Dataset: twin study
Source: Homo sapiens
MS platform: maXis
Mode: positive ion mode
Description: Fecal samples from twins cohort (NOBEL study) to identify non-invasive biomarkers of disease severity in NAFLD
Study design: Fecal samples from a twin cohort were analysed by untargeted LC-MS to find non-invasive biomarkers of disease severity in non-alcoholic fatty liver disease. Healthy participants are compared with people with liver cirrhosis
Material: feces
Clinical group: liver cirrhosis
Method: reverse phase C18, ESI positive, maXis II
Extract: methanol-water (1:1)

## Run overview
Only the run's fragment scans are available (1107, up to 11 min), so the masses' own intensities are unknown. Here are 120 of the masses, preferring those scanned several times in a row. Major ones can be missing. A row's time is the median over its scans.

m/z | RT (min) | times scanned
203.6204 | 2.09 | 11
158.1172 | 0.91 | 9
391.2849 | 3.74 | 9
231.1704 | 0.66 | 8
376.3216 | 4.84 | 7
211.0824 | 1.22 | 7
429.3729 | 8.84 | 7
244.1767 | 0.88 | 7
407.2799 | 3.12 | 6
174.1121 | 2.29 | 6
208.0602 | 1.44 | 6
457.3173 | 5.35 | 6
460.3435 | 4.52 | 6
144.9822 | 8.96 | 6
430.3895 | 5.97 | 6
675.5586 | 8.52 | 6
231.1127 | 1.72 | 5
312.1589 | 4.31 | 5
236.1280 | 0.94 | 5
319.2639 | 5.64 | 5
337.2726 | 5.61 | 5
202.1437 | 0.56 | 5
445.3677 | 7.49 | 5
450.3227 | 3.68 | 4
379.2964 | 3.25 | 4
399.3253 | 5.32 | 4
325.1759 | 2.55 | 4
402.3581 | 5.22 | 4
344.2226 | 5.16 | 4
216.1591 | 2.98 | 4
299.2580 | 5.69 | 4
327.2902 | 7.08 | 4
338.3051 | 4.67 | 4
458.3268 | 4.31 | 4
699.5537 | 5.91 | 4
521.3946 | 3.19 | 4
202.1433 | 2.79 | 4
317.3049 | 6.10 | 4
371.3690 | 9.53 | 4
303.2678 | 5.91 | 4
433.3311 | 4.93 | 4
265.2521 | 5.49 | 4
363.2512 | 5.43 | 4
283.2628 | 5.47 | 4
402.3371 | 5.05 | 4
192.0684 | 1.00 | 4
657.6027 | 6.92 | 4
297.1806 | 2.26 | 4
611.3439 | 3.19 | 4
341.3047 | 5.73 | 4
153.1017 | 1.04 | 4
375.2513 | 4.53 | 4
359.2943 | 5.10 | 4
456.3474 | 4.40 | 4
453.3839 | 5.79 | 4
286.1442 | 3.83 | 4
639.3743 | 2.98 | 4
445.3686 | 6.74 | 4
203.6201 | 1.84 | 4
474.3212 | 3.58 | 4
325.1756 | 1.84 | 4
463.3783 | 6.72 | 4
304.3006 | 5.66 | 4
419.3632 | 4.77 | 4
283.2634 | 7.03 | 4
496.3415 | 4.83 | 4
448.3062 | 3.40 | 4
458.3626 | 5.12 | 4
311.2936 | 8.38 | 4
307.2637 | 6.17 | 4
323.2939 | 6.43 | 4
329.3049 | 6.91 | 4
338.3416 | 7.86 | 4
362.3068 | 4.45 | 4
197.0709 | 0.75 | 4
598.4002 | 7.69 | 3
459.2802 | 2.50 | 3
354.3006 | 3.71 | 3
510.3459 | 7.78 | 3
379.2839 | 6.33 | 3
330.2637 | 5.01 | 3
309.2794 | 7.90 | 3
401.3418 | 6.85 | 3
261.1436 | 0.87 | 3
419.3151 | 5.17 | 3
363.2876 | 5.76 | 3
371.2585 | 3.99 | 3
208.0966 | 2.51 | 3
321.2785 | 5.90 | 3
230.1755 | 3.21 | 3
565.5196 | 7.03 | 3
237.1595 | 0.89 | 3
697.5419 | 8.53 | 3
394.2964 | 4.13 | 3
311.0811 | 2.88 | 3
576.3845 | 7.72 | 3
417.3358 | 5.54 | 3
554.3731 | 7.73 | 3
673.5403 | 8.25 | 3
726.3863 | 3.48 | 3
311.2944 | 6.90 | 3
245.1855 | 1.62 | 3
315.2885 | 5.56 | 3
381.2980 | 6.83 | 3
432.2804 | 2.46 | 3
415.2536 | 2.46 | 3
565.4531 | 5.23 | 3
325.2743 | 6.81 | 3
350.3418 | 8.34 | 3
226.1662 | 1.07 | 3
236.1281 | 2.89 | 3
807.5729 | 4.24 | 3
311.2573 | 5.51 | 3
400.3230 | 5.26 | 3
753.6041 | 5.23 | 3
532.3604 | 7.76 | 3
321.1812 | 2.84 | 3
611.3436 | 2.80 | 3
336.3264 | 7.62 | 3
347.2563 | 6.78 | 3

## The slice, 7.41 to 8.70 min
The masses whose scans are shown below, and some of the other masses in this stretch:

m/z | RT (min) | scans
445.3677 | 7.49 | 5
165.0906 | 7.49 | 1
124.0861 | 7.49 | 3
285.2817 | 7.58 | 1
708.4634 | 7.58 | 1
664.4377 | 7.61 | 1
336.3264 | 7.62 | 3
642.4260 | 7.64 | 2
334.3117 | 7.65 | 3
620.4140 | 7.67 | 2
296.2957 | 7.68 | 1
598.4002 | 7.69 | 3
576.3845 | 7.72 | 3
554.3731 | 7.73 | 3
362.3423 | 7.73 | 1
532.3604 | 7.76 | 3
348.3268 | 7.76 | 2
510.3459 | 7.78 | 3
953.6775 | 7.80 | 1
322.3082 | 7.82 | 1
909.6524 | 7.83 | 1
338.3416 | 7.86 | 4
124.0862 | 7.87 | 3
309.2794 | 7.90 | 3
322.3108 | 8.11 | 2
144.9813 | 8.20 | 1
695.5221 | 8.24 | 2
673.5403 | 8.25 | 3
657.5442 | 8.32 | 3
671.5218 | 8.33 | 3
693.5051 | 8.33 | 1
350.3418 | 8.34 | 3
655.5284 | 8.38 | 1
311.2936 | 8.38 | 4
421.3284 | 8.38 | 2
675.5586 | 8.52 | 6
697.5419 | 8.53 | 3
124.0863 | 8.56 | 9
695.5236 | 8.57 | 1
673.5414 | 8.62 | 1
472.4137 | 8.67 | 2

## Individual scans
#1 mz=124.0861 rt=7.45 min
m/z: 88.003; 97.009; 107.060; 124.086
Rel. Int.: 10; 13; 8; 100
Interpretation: Composition C6H10N3+; not identified further. A better scan would help confirm this.

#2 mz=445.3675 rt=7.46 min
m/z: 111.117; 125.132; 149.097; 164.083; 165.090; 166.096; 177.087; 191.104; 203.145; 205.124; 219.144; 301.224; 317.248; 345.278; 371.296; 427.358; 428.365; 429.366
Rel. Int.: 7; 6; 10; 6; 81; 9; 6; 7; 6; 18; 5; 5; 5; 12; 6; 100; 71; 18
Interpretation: Tentative composition C29H49O3+. A better scan would help confirm this. (p = 0.89).
Peak formulas, by exact mass: 111.117 C8H15+; 125.132 C9H17+; 165.090 C10H13O2+; 345.278 C23H37O2+; 428.365 C29H48O2+•

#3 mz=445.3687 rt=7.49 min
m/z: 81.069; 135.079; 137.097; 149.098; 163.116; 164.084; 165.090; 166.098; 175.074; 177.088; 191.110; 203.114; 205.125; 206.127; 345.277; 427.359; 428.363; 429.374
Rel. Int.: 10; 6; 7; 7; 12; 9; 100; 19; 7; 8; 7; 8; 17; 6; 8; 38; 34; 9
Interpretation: Tentative composition C29H49O3+. A better scan would help confirm this. (p = 0.89).
Peak formulas, by exact mass: 81.069 C6H9+; 135.079 C9H11O+; 165.090 C10H13O2+; 166.098 C10H14O2+•; 175.074 C11H11O2+; 345.277 C23H37O2+; 428.363 C29H48O2+•

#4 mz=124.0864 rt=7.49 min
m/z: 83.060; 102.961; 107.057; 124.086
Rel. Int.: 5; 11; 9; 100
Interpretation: Tentative composition C6H10N3+.

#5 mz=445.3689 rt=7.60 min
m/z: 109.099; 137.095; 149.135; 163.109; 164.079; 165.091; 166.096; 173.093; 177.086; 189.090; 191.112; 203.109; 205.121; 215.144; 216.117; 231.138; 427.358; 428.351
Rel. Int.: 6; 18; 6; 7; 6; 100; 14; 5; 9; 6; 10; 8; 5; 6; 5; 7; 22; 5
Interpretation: Tentative composition C29H49O3+.

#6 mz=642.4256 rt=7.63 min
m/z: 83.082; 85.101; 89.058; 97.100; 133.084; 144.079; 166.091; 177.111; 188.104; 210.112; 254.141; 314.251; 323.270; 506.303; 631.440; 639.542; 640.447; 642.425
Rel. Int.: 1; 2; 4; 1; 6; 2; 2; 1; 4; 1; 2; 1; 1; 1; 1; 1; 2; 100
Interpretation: By mass alone: 144.079 C10H10N+, 97.100 C7H13+, 85.101 C6H13+.

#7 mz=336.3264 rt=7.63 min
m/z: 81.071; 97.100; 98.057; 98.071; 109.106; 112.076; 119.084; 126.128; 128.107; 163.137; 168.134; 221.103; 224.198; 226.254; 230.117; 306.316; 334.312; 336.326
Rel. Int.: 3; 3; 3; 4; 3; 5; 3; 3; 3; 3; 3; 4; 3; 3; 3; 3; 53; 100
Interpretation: Composition C22H42NO+; not identified further. A better scan would help confirm this.

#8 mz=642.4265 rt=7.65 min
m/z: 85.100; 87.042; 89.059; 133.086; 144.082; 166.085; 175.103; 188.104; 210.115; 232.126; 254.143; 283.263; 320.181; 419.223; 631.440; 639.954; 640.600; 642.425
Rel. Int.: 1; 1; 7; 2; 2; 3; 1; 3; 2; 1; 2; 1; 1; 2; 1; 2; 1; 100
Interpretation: By mass alone: 133.086 C6H13O3+, 89.059 C4H9O2+, 85.100 C6H13+.

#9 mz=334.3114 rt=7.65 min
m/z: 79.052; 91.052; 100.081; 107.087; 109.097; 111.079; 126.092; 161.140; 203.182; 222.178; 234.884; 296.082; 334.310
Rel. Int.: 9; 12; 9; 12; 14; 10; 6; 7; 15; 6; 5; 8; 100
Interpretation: Tentative composition C22H40NO+. A better scan would help confirm this.

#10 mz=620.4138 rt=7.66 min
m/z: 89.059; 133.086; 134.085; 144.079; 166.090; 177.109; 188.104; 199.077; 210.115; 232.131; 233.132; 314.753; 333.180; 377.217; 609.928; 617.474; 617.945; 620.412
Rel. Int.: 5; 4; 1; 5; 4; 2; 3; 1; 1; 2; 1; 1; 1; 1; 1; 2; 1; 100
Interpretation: By mass alone: 133.086 C6H13O3+, 89.059 C4H9O2+.

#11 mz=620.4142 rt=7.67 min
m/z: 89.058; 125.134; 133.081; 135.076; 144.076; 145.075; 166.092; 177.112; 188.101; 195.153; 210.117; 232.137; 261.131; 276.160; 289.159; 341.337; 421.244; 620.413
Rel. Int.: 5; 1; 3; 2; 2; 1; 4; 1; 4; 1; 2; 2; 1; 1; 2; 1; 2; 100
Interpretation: By mass alone: 145.075 C9H9N2+, 144.076 C5H10N3O2+.

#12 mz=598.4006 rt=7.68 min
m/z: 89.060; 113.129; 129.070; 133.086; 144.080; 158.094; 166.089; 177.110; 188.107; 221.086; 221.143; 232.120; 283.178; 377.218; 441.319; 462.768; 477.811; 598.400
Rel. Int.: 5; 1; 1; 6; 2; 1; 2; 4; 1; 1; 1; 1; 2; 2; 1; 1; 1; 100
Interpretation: By mass alone: 144.080 C10H10N+, 133.086 C6H13O3+, 129.070 C10H9+, 89.060 C4H9O2+.

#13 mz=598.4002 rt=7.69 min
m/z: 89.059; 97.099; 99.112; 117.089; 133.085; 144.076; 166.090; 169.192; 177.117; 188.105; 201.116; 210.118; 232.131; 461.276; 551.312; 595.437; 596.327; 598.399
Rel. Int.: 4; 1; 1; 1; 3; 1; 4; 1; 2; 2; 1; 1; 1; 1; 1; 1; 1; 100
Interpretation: By mass alone: 89.059 C4H9O2+.

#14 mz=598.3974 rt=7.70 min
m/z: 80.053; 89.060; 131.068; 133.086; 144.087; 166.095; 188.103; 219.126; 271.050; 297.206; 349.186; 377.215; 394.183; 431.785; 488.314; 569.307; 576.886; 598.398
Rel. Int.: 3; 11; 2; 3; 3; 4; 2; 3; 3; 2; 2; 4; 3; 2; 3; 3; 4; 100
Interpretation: By mass alone: 133.086 C6H13O3+, 89.060 C4H9O2+.

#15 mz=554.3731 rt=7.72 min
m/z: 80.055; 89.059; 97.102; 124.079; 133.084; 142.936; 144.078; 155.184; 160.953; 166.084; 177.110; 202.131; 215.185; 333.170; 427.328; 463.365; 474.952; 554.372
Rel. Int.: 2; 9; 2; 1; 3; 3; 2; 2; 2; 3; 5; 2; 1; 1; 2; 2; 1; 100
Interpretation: By mass alone: 89.059 C4H9O2+.

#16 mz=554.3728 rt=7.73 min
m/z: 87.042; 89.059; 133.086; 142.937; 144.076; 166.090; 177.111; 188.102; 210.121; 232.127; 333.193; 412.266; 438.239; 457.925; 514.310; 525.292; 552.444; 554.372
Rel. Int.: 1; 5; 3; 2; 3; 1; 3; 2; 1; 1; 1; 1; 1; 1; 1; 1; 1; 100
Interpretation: By mass alone: 144.076 C5H10N3O2+, 133.086 C6H13O3+, 89.059 C4H9O2+.

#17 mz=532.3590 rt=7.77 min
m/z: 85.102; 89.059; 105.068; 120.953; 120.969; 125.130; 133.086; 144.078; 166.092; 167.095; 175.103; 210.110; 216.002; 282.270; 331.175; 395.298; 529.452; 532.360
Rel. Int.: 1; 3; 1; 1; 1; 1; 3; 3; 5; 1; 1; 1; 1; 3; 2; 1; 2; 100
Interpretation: By mass alone: 133.086 C6H13O3+, 89.059 C4H9O2+.

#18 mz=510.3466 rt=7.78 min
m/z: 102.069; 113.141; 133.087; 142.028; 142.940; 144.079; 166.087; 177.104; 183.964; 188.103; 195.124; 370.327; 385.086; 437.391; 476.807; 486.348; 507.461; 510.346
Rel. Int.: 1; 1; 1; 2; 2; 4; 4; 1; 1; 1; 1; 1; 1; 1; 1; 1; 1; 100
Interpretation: By mass alone: 144.079 C10H10N+.

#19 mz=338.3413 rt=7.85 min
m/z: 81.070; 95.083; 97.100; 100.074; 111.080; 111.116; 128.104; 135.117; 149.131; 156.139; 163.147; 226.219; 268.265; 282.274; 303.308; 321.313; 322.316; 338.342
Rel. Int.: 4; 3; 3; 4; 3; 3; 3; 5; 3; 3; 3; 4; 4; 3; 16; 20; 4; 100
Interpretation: Probably FA 22:1 amide, C22H43NO, as [M+H]+.

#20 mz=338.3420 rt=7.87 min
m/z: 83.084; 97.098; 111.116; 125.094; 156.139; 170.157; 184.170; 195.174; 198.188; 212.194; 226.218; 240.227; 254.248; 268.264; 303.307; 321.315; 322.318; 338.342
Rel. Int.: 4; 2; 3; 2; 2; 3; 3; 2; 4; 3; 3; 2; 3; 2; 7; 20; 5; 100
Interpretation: Composition C22H44NO+; not identified further.

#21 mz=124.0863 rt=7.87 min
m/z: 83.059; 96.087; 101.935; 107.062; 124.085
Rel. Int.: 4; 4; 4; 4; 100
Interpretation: Tentative composition C6H10N3+.

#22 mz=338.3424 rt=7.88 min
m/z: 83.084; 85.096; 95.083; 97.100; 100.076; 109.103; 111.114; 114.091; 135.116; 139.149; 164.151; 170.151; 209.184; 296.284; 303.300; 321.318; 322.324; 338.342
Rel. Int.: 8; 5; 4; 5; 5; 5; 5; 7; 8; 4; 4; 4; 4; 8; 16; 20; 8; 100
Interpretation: Composition C22H44NO+; not identified further.

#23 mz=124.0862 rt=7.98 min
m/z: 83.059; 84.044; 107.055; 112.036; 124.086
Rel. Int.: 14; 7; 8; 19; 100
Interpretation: Tentative composition C6H10N3+. A better scan would help confirm this.

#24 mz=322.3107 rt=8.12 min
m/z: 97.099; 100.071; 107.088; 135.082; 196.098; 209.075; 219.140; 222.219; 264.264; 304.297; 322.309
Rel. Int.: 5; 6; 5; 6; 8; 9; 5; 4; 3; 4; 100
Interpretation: Tentative composition C21H40NO+. A better scan would help confirm this.

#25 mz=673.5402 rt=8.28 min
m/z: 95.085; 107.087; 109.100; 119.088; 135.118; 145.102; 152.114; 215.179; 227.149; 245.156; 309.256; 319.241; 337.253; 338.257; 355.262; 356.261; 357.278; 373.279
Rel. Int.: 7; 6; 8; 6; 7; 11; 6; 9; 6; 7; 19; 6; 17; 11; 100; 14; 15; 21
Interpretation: Composition C42H73O6+; not identified further. (p = 0.96).
Peak formulas, by exact mass: 95.085 C7H11+; 109.100 C8H13+; 215.179 C16H23+; 309.256 C23H33+; 319.241 C24H31+; 337.253 C24H33O+; 355.262 C24H35O2+; 357.278 C24H37O2+

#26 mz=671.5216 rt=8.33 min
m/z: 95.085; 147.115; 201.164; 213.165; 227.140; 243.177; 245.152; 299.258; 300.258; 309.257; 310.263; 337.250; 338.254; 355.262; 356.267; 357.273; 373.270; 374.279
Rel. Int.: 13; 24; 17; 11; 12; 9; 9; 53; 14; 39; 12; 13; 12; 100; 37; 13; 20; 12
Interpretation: Ion C42H71O6+, likely [M+H]+ of C42H70O6; structure open. (p = 0.92). Likely class: Steroids and steroid derivatives.
Peak formulas, by exact mass: 95.085 C7H11+; 201.164 C15H21+; 245.152 C16H21O2+; 299.258 C18H35O3+; 309.257 C23H33+; 310.263 C23H34+•; 337.250 C24H33O+; 355.262 C24H35O2+; 374.279 C24H38O3+•

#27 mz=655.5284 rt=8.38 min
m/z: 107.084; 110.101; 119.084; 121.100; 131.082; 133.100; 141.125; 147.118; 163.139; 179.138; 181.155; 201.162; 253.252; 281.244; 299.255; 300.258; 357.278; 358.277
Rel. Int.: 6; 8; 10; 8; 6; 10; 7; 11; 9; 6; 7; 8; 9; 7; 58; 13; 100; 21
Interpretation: Tentative composition C42H71O5+.

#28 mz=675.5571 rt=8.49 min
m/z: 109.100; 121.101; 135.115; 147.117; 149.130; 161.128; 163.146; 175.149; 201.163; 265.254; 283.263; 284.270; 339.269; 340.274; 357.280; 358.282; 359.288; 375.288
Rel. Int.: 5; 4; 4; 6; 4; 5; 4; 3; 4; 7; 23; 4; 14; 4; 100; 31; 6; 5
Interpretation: Tentative composition C42H75O6+. A better scan would help confirm this.

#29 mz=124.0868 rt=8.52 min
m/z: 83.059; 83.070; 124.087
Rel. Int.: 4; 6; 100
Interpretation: Tentative composition C6H10N3+. A better scan would help confirm this.

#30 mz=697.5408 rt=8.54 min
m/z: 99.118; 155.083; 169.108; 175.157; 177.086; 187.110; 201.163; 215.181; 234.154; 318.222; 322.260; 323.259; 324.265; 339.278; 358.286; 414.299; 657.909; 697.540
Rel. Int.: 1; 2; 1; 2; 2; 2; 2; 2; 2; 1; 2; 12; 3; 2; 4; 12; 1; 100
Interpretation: Not annotated.

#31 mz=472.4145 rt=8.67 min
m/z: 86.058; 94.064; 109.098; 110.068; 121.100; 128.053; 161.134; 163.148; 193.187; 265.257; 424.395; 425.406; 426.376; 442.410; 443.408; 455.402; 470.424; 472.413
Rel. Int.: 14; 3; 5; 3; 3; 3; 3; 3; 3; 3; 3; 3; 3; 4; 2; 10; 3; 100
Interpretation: Tentative composition C31H54NO2+. A better scan would help confirm this.

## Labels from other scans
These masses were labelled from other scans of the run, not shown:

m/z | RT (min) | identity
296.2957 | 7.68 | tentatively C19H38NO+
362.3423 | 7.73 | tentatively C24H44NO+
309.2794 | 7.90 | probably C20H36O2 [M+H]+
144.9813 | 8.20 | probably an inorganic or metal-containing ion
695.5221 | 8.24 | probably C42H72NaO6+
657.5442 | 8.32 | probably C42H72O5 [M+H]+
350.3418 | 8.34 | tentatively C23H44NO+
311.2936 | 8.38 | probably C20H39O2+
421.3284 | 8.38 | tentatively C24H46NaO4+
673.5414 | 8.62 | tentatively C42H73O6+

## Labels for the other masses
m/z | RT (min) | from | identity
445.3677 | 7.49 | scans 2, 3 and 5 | tentatively C29H49O3+
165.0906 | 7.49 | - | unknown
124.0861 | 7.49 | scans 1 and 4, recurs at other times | probably C6H10N3+ (perhaps background, or a peak's tail)
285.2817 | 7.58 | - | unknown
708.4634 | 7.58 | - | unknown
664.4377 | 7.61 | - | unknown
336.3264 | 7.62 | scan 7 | probably C22H42NO+
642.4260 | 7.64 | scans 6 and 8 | unknown
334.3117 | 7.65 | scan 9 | tentatively C22H40NO+
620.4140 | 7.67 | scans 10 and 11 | unknown
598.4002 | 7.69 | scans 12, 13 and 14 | unknown
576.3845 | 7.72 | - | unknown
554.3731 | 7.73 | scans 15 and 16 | unknown
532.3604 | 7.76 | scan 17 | unknown
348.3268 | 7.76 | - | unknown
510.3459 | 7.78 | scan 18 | unknown
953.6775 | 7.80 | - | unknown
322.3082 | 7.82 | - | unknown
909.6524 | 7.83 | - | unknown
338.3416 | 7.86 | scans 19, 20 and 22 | likely FA 22:1 amide, C22H43NO [M+H]+, usually a lab contaminant
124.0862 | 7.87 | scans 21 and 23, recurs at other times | tentatively C6H10N3+ (perhaps background, or a peak's tail)
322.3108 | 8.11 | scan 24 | tentatively C21H40NO+
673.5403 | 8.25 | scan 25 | C42H73O6+
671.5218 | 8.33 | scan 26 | probably C42H70O6 [M+H]+
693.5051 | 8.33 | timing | probably [M+Na]+ of the molecule that gives 671.5218 (C42H70O6)
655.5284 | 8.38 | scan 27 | tentatively C42H71O5+
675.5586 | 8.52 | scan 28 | tentatively C42H75O6+
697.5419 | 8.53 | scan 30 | unknown
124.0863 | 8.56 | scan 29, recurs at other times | tentatively C6H10N3+ (perhaps background, or a peak's tail)
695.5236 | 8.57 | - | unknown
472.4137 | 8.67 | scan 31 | tentatively C31H54NO2+

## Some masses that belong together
- At 8.33 min, 2 masses probably come from one molecule, C42H70O6: 671.5218 [M+H]+ and 693.5051 [M+Na]+.